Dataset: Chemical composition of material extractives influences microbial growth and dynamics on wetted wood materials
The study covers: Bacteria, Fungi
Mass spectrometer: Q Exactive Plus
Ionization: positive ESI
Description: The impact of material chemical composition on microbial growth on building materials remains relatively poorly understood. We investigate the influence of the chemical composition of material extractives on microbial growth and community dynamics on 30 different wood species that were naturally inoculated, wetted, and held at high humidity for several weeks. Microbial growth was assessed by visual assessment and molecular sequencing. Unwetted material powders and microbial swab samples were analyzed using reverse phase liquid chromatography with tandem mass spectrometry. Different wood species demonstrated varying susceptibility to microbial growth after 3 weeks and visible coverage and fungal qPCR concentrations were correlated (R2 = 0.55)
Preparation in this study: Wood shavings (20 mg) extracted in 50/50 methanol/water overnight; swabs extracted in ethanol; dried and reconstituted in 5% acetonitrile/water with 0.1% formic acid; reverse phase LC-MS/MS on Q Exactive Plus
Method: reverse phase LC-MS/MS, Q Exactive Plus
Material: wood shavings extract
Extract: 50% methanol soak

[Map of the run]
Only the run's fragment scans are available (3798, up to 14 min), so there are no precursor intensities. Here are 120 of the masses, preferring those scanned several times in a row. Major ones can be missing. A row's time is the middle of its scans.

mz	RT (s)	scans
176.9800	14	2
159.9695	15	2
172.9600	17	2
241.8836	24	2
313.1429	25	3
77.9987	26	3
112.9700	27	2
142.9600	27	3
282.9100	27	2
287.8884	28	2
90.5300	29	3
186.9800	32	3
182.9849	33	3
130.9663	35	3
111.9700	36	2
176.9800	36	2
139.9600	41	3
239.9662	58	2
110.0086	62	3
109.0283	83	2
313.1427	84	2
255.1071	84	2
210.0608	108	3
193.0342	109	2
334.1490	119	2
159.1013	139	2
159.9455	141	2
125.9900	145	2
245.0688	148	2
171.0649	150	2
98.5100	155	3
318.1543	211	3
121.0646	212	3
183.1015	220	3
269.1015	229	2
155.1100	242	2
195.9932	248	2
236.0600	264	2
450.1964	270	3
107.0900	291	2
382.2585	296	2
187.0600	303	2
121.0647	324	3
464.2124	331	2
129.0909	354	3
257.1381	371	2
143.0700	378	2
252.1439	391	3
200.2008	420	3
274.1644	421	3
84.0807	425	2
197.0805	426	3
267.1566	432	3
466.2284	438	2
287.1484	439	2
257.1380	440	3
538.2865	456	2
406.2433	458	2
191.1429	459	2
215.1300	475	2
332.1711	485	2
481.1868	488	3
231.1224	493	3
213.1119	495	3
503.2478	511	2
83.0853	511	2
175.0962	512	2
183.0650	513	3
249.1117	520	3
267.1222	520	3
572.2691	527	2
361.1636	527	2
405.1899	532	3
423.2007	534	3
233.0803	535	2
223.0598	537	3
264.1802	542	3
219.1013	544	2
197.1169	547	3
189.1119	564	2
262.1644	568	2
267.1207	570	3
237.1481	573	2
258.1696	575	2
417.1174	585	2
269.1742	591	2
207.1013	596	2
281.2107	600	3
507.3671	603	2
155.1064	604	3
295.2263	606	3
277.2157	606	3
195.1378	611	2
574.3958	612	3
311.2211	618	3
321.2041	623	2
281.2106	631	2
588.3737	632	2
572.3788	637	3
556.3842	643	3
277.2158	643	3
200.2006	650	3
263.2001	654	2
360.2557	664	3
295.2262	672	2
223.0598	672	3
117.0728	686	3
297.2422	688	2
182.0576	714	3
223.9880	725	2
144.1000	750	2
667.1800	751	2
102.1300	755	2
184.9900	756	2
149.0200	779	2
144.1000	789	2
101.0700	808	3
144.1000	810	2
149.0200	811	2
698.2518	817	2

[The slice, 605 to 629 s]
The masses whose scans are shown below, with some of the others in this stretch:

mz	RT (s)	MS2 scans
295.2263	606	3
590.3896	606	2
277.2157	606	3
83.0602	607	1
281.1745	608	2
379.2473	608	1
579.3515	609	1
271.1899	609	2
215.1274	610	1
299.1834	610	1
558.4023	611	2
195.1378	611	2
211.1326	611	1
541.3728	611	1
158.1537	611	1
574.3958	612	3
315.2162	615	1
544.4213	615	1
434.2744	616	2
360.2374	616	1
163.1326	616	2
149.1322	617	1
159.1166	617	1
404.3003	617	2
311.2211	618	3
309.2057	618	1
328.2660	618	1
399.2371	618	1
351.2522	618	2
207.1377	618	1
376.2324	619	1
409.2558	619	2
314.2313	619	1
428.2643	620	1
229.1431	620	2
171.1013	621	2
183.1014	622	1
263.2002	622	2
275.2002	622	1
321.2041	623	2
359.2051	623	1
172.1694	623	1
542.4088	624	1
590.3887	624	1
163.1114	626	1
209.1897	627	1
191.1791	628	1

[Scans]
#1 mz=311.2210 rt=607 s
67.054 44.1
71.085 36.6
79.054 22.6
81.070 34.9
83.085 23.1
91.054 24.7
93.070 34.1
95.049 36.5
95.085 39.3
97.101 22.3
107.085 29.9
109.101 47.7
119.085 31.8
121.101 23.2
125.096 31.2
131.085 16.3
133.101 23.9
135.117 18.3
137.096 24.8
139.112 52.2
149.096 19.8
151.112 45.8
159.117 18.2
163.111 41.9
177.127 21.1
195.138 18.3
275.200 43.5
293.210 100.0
Ion formula C18H31O4+; adduct and structure open.
Peak formulas, by exact mass:
  67.054 C5H7+
  71.085 C5H11+
  79.054 C6H7+
  81.070 C6H9+
  83.085 C6H11+
  91.054 C7H7+
  93.070 C7H9+
  95.049 C6H7O+
  95.085 C7H11+
  97.101 C7H13+
  107.085 C8H11+
  109.101 C8H13+
  119.085 C9H11+
  121.101 C9H13+
  125.096 C8H13O+
  131.085 C10H11+
  133.101 C10H13+
  135.117 C10H15+
  137.096 C9H13O+
  139.112 C9H15O+
  149.096 C10H13O+
  151.112 C10H15O+
  159.117 C12H15+
  163.111 C11H15O+
  177.127 C12H17O+
  195.138 C12H19O2+
  275.200 C18H27O2+
  293.210 C18H29O3+

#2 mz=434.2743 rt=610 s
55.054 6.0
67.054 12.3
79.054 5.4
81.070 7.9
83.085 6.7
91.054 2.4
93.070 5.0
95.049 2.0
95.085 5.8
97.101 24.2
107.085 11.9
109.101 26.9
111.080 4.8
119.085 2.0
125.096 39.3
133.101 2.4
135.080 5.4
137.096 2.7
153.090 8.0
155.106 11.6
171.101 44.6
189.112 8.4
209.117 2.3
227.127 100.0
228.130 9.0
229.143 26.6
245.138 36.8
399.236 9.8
Ion formula probably C21H40NO8+.
Peak formulas, by exact mass:
  55.054 C4H7+
  67.054 C5H7+
  79.054 C6H7+
  81.070 C6H9+
  83.085 C6H11+
  93.070 C7H9+
  95.085 C7H11+
  97.101 C7H13+
  107.085 C8H11+
  109.101 C8H13+
  111.080 C7H11O+
  125.096 C8H13O+
  135.080 C9H11O+
  153.090 C9H13O2+
  155.106 C9H15O2+
  171.101 C9H15O3+
  189.112 C9H17O4+
  227.127 C12H19O4+
  229.143 C12H21O4+
  245.138 C12H21O5+
  399.236 C21H35O7+

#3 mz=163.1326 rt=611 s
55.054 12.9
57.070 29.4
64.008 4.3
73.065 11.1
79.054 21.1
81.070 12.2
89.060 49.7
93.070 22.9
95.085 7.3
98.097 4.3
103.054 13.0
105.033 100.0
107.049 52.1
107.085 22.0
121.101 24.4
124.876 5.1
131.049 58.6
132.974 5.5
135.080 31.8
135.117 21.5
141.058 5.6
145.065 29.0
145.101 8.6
Likely formula C8H18O3 ([M+H]+, ion C8H19O3+).

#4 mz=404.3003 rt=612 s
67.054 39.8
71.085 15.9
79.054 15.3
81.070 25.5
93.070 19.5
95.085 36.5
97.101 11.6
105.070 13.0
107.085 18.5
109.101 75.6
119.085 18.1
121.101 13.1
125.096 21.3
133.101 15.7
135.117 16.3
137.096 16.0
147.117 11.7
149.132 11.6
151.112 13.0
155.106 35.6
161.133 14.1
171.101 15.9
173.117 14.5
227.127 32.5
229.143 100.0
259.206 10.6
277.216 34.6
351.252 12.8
Likely formula C21H38O6 ([M+NH4]+, ion C21H42NO6+).
Peak formulas, by exact mass:
  67.054 C5H7+
  71.085 C5H11+
  79.054 C6H7+
  81.070 C6H9+
  93.070 C7H9+
  95.085 C7H11+
  97.101 C7H13+
  105.070 C8H9+
  107.085 C8H11+
  109.101 C8H13+
  119.085 C9H11+
  121.101 C9H13+
  125.096 C8H13O+
  133.101 C10H13+
  135.117 C10H15+
  137.096 C9H13O+
  147.117 C11H15+
  149.132 C11H17+
  151.112 C10H15O+
  155.106 C9H15O2+
  161.133 C12H17+
  171.101 C9H15O3+
  173.117 C9H17O3+
  229.143 C12H21O4+
  259.206 C18H27O+
  277.216 C18H29O2+
  351.252 C21H35O4+

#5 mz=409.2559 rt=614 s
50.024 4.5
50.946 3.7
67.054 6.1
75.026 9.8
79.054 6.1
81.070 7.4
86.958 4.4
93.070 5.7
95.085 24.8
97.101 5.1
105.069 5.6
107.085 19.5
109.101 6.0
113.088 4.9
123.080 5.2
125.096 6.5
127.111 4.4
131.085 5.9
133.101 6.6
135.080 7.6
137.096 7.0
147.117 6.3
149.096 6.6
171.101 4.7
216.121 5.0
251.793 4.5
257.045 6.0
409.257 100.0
Appears at about the same time as scan 4, and together they fit one molecule, C21H38O6, as [M+NH4]+ there and [M+Na]+ here. The ion is then C21H38NaO6+.
Peak formulas, by exact mass:
  67.054 C5H7+
  79.054 C6H7+
  81.070 C6H9+
  93.070 C7H9+
  95.085 C7H11+
  97.101 C7H13+
  105.069 C8H9+
  107.085 C8H11+
  109.101 C8H13+
  123.080 C8H11O+
  125.096 C8H13O+
  127.111 C8H15O+
  131.085 C10H11+
  133.101 C10H13+
  135.080 C9H11O+
  137.096 C9H13O+
  147.117 C11H15+
  149.096 C10H13O+
  171.101 C9H15O3+
  409.257 C21H38NaO6+ (precursor)

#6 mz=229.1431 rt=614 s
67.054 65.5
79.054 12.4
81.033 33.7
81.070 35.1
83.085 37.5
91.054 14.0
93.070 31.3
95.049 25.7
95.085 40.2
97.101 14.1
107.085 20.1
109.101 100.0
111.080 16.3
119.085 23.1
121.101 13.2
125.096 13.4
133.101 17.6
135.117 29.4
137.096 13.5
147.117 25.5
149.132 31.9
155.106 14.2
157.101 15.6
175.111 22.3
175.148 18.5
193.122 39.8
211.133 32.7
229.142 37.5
Ion formula C12H21O4+; adduct and structure open.
Peak formulas, by exact mass:
  67.054 C5H7+
  79.054 C6H7+
  81.033 C5H5O+
  81.070 C6H9+
  83.085 C6H11+
  91.054 C7H7+
  93.070 C7H9+
  95.049 C6H7O+
  95.085 C7H11+
  97.101 C7H13+
  107.085 C8H11+
  109.101 C8H13+
  111.080 C7H11O+
  119.085 C9H11+
  121.101 C9H13+
  125.096 C8H13O+
  133.101 C10H13+
  135.117 C10H15+
  137.096 C9H13O+
  147.117 C11H15+
  149.132 C11H17+
  155.106 C9H15O2+
  157.101 C12H13+
  175.111 C12H15O+
  193.122 C12H17O2+
  211.133 C12H19O3+
  229.142 C12H21O4+ (precursor)

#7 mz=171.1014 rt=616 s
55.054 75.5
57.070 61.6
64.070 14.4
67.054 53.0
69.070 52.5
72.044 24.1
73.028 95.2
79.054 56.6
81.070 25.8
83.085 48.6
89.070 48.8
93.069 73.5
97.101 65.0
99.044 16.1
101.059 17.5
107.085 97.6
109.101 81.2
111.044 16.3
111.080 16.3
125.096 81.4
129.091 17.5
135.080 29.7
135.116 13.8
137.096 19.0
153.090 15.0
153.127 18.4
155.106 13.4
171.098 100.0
Ion formula C9H15O3+; adduct and structure open.
Peak formulas, by exact mass:
  55.054 C4H7+
  57.070 C4H9+
  67.054 C5H7+
  69.070 C5H9+
  73.028 C3H5O2+
  79.054 C6H7+
  81.070 C6H9+
  83.085 C6H11+
  93.069 C7H9+
  97.101 C7H13+
  99.044 C5H7O2+
  101.059 C5H9O2+
  107.085 C8H11+
  109.101 C8H13+
  111.044 C6H7O2+
  111.080 C7H11O+
  125.096 C8H13O+
  129.091 C7H13O2+
  135.080 C9H11O+
  153.090 C9H13O2+

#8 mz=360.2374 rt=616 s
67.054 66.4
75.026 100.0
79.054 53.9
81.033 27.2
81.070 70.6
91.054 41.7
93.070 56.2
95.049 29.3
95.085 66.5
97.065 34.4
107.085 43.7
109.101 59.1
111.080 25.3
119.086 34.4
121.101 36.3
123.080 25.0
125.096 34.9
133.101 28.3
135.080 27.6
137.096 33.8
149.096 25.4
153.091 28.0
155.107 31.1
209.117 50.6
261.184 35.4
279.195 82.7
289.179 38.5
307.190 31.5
Ion formula probably C18H34NO6+.
Peak formulas, by exact mass:
  67.054 C5H7+
  79.054 C6H7+
  81.033 C5H5O+
  81.070 C6H9+
  91.054 C7H7+
  93.070 C7H9+
  95.049 C6H7O+
  95.085 C7H11+
  97.065 C6H9O+
  107.085 C8H11+
  109.101 C8H13+
  111.080 C7H11O+
  119.086 C9H11+
  121.101 C9H13+
  123.080 C8H11O+
  125.096 C8H13O+
  133.101 C10H13+
  135.080 C9H11O+
  137.096 C9H13O+
  149.096 C10H13O+
  153.091 C9H13O2+
  155.107 C9H15O2+
  261.184 C17H25O2+
  279.195 C17H27O3+
  289.179 C18H25O3+
  307.190 C18H27O4+

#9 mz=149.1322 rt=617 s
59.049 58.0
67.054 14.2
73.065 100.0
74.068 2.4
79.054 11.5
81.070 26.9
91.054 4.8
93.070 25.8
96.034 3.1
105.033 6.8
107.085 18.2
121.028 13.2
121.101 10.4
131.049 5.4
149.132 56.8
Ion formula C11H17+; adduct and structure open.

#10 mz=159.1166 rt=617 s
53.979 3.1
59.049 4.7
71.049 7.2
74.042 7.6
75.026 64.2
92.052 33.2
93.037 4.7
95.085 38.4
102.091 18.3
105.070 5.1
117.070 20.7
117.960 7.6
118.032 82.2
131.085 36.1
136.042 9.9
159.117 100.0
Ion formula probably C12H15+. This spectrum alone may not be enough to confirm it.

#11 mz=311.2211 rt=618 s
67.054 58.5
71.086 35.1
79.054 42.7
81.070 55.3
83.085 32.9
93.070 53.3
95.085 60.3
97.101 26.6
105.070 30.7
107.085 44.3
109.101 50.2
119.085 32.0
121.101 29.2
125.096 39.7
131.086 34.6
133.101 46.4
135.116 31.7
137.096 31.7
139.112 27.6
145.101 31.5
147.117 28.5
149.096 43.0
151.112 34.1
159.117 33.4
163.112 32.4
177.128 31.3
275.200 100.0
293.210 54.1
Ion formula C18H31O4+; adduct and structure open.
Peak formulas, by exact mass:
  67.054 C5H7+
  71.086 C5H11+
  79.054 C6H7+
  81.070 C6H9+
  83.085 C6H11+
  93.070 C7H9+
  95.085 C7H11+
  97.101 C7H13+
  105.070 C8H9+
  107.085 C8H11+
  109.101 C8H13+
  119.085 C9H11+
  121.101 C9H13+
  125.096 C8H13O+
  131.086 C10H11+
  133.101 C10H13+
  135.116 C10H15+
  137.096 C9H13O+
  139.112 C9H15O+
  145.101 C11H13+
  147.117 C11H15+
  149.096 C10H13O+
  151.112 C10H15O+
  159.117 C12H15+
  163.112 C11H15O+
  177.128 C12H17O+
  275.200 C18H27O2+
  293.210 C18H29O3+

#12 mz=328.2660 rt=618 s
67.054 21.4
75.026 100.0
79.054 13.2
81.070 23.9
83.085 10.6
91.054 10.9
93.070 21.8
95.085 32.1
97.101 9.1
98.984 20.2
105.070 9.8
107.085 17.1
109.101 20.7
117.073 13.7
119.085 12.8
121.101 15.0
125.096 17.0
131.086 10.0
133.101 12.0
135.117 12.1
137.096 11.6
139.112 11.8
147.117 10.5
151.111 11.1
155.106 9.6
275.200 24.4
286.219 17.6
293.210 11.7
Ranked ion formulas (unconfirmed): C19H38NOS+, score 0.74. Top candidate: [M+H]+ of C19H37NOS. Under C19H38NOS+: assigned ions: 286.219 C16H32NOS+, 151.111 C10H15O+, 147.117 C11H15+, 139.112 C9H15O+, 137.096 C9H13O+, 135.117 C10H15+, 133.101 C10H13+, 131.086 C10H11+, 125.096 C8H13O+, 121.101 C9H13+, 119.085 C9H11+, 117.073 C6H13S+, 109.101 C8H13+, 107.085 C8H11+, 105.070 C8H9+, 97.101 C7H13+, 95.085 C7H11+, 93.070 C7H9+, 91.054 C7H7+, 83.085 C6H11+, 81.070 C6H9+, 79.054 C6H7+, 75.026 C3H7S+, 67.054 C5H7+. Mass differences fit C3H6 to 286.219.

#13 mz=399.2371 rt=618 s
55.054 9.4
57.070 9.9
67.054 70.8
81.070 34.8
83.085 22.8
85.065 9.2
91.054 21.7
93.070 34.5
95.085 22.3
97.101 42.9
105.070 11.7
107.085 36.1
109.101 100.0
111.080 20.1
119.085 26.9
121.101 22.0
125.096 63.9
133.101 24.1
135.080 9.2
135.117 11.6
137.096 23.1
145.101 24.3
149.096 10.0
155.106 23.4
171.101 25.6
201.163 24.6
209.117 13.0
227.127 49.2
Ion formula probably C21H35O7+. This spectrum alone may not be enough to confirm it.
Peak formulas, by exact mass:
  55.054 C4H7+
  57.070 C4H9+
  67.054 C5H7+
  81.070 C6H9+
  83.085 C6H11+
  85.065 C5H9O+
  91.054 C7H7+
  93.070 C7H9+
  95.085 C7H11+
  97.101 C7H13+
  105.070 C8H9+
  107.085 C8H11+
  109.101 C8H13+
  111.080 C7H11O+
  119.085 C9H11+
  121.101 C9H13+
  125.096 C8H13O+
  133.101 C10H13+
  135.080 C9H11O+
  135.117 C10H15+
  137.096 C9H13O+
  145.101 C11H13+
  149.096 C10H13O+
  155.106 C9H15O2+
  171.101 C9H15O3+
  201.163 C15H21+
  209.117 C12H17O3+
  227.127 C12H19O4+

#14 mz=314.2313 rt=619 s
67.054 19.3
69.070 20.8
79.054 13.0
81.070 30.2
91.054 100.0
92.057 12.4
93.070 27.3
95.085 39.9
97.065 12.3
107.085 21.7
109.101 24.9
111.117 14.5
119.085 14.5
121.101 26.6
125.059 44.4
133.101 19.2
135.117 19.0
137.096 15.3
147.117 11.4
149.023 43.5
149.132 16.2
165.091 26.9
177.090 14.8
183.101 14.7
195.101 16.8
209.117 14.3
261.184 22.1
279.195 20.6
Mass differences fit H2O + NH3 to 279.195. Small ions: 149.132 C11H17+, 137.096 C9H13O+, 135.117 C10H15+, 125.059 C7H9O2+, 121.101 C9H13+, 111.117 C8H15+, 109.101 C8H13+, 107.085 C8H11+, 97.065 C6H9O+, 95.085 C7H11+, 93.070 C7H9+, 91.054 C7H7+, 81.070 C6H9+, 79.054 C6H7+, 69.070 C5H9+, 67.054 C5H7+.

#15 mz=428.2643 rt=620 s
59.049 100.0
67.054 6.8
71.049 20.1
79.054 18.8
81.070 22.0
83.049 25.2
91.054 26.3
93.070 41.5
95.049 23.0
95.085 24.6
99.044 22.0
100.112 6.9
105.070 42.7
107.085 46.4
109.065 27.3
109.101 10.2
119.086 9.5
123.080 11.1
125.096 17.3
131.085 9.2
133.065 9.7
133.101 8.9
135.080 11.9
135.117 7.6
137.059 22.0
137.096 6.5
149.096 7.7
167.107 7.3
Likely formula C22H34O7 ([M+NH4]+, ion C22H38NO7+).
Peak formulas, by exact mass:
  59.049 C3H7O+
  67.054 C5H7+
  71.049 C4H7O+
  79.054 C6H7+
  81.070 C6H9+
  83.049 C5H7O+
  91.054 C7H7+
  93.070 C7H9+
  95.049 C6H7O+
  95.085 C7H11+
  99.044 C5H7O2+
  105.070 C8H9+
  107.085 C8H11+
  109.065 C7H9O+
  109.101 C8H13+
  119.086 C9H11+
  123.080 C8H11O+
  125.096 C8H13O+
  131.085 C10H11+
  133.065 C9H9O+
  133.101 C10H13+
  135.080 C9H11O+
  135.117 C10H15+
  137.059 C8H9O2+
  137.096 C9H13O+
  149.096 C10H13O+
  167.107 C10H15O2+

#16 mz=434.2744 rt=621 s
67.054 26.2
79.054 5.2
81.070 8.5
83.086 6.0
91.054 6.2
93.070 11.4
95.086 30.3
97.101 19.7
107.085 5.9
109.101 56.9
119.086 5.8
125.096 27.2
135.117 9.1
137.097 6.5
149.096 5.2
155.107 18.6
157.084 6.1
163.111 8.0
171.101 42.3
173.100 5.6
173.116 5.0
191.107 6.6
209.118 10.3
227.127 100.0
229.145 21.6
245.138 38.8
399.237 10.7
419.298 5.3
Ion formula C21H40NO8+; adduct and structure open. Likely class: Fatty Acyls.
Peak formulas, by exact mass:
  67.054 C5H7+
  79.054 C6H7+
  81.070 C6H9+
  83.086 C6H11+
  91.054 C7H7+
  93.070 C7H9+
  95.086 C7H11+
  97.101 C7H13+
  107.085 C8H11+
  109.101 C8H13+
  119.086 C9H11+
  125.096 C8H13O+
  135.117 C10H15+
  137.097 C9H13O+
  149.096 C10H13O+
  155.107 C9H15O2+
  163.111 C11H15O+
  171.101 C9H15O3+
  173.116 C9H17O3+
  191.107 C12H15O2+
  209.118 C12H17O3+
  227.127 C12H19O4+
  229.145 C15H19NO+•
  245.138 C12H21O5+
  399.237 C21H35O7+

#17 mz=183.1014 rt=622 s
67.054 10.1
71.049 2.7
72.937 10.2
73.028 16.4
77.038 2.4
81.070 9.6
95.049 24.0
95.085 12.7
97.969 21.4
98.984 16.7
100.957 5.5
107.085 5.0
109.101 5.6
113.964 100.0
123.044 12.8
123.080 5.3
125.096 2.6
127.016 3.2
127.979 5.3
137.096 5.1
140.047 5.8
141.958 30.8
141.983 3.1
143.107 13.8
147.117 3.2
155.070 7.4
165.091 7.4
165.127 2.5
Ion formula probably C10H15O3+. Some main peaks are unassigned, so the spectrum may be mixed.

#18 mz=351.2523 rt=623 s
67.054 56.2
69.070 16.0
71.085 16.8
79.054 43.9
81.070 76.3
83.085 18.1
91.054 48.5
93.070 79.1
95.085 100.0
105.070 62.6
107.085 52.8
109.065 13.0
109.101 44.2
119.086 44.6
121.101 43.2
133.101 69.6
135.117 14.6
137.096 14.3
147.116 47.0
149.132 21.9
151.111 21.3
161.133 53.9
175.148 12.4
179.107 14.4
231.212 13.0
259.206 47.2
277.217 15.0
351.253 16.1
Comes out with scan 4, and together they fit one molecule, C21H38O6, as [M+NH4]+ there and [M+H-2H2O]+ here. The ion is then C21H35O4+.
Peak formulas, by exact mass:
  67.054 C5H7+
  69.070 C5H9+
  79.054 C6H7+
  81.070 C6H9+
  83.085 C6H11+
  91.054 C7H7+
  93.070 C7H9+
  95.085 C7H11+
  105.070 C8H9+
  107.085 C8H11+
  109.065 C7H9O+
  109.101 C8H13+
  119.086 C9H11+
  121.101 C9H13+
  133.101 C10H13+
  135.117 C10H15+
  147.116 C11H15+
  149.132 C11H17+
  161.133 C12H17+
  175.148 C13H19+
  259.206 C18H27O+
  351.253 C21H35O4+ (precursor)

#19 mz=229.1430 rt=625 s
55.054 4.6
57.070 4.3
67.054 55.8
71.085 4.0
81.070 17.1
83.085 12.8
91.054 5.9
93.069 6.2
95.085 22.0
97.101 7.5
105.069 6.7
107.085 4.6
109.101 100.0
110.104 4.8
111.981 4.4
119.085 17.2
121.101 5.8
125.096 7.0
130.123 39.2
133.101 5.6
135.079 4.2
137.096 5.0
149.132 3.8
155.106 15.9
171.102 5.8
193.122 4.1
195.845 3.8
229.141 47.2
Likely formula C12H20O4 ([M+H]+, ion C12H21O4+).
Peak formulas, by exact mass:
  55.054 C4H7+
  57.070 C4H9+
  67.054 C5H7+
  71.085 C5H11+
  81.070 C6H9+
  83.085 C6H11+
  91.054 C7H7+
  93.069 C7H9+
  95.085 C7H11+
  97.101 C7H13+
  105.069 C8H9+
  107.085 C8H11+
  109.101 C8H13+
  119.085 C9H11+
  121.101 C9H13+
  125.096 C8H13O+
  133.101 C10H13+
  135.079 C9H11O+
  137.096 C9H13O+
  155.106 C9H15O2+
  171.102 C9H15O3+
  193.122 C12H17O2+
  229.141 C12H21O4+ (precursor)

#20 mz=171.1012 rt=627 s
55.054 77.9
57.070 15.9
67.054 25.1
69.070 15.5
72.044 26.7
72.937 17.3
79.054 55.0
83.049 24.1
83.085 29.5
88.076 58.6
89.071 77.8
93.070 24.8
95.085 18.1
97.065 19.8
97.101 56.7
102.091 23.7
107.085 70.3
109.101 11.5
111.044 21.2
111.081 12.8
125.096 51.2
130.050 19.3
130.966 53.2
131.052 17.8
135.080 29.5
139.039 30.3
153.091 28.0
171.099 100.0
Mass differences fit 2 H2O to 135.080, CH2O2 to 125.096, CH2O2 + H2O to 107.085, C2H2O3 to 97.101. Small ions: 125.096 C8H13O+, 111.081 C7H11O+, 111.044 C6H7O2+, 109.101 C8H13+, 107.085 C8H11+, 102.091 C5H12NO+, 97.101 C7H13+, 97.065 C6H9O+, 95.085 C7H11+, 93.070 C7H9+, 83.085 C6H11+, 79.054 C6H7+, 69.070 C5H9+, 67.054 C5H7+, 57.070 C4H9+, 55.054 C4H7+.

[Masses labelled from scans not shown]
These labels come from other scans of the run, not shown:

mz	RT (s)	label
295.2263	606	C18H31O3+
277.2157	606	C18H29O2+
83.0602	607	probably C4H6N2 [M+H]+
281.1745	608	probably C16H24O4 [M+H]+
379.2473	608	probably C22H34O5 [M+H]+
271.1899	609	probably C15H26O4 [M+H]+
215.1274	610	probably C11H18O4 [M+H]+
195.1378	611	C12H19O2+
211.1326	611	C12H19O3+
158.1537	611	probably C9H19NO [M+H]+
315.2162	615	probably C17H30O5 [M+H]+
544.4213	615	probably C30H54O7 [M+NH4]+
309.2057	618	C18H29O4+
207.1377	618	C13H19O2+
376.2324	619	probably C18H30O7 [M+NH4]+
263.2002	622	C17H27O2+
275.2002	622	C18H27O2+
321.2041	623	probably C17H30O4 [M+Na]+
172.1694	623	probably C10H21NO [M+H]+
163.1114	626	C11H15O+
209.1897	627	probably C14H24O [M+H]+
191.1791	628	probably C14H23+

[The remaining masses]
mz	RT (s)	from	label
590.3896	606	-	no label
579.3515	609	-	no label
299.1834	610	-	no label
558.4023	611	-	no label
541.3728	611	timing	probably [2M+H]+ of the molecule that gives 271.1899 (C15H26O4)
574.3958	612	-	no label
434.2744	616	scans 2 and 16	tentatively C21H40NO8+
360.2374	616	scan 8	tentatively C18H34NO6+
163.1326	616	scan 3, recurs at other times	probably C8H18O3 [M+H]+ (perhaps background, or a peak's tail)
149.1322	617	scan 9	probably C11H17+
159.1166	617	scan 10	tentatively C12H15+
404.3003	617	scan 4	probably C21H38O6 [M+NH4]+
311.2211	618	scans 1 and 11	C18H31O4+
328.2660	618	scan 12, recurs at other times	no label (perhaps background, or a peak's tail)
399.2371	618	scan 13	tentatively C21H35O7+
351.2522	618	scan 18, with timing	probably [M+H-2H2O]+ of the molecule that gives 404.3003 (C21H38O6)
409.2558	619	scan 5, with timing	probably [M+Na]+ of the molecule that gives 404.3003 (C21H38O6)
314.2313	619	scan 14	no label
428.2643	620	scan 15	probably C22H34O7 [M+NH4]+
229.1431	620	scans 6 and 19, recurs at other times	probably C12H20O4 [M+H]+ (perhaps background, or a peak's tail)
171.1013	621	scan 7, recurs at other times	C9H15O3+ (perhaps background, or a peak's tail)
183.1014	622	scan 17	tentatively C10H15O3+ (the spectrum may be mixed)
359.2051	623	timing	probably [M+H]+ of the molecule that gives 376.2324 (C18H30O7)
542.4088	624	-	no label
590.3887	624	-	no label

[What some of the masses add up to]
- At 609 s, 2 masses probably come from one molecule, C15H26O4: 271.1899 [M+H]+ and 541.3728 [2M+H]+.
- At 617 s, 3 masses probably come from one molecule, C21H38O6: 404.3003 [M+NH4]+, 409.2558 [M+Na]+ and 351.2522 [M+H-2H2O]+.
- At 619 s, 2 masses probably come from one molecule, C18H30O7: 376.2324 [M+NH4]+ and 359.2051 [M+H]+.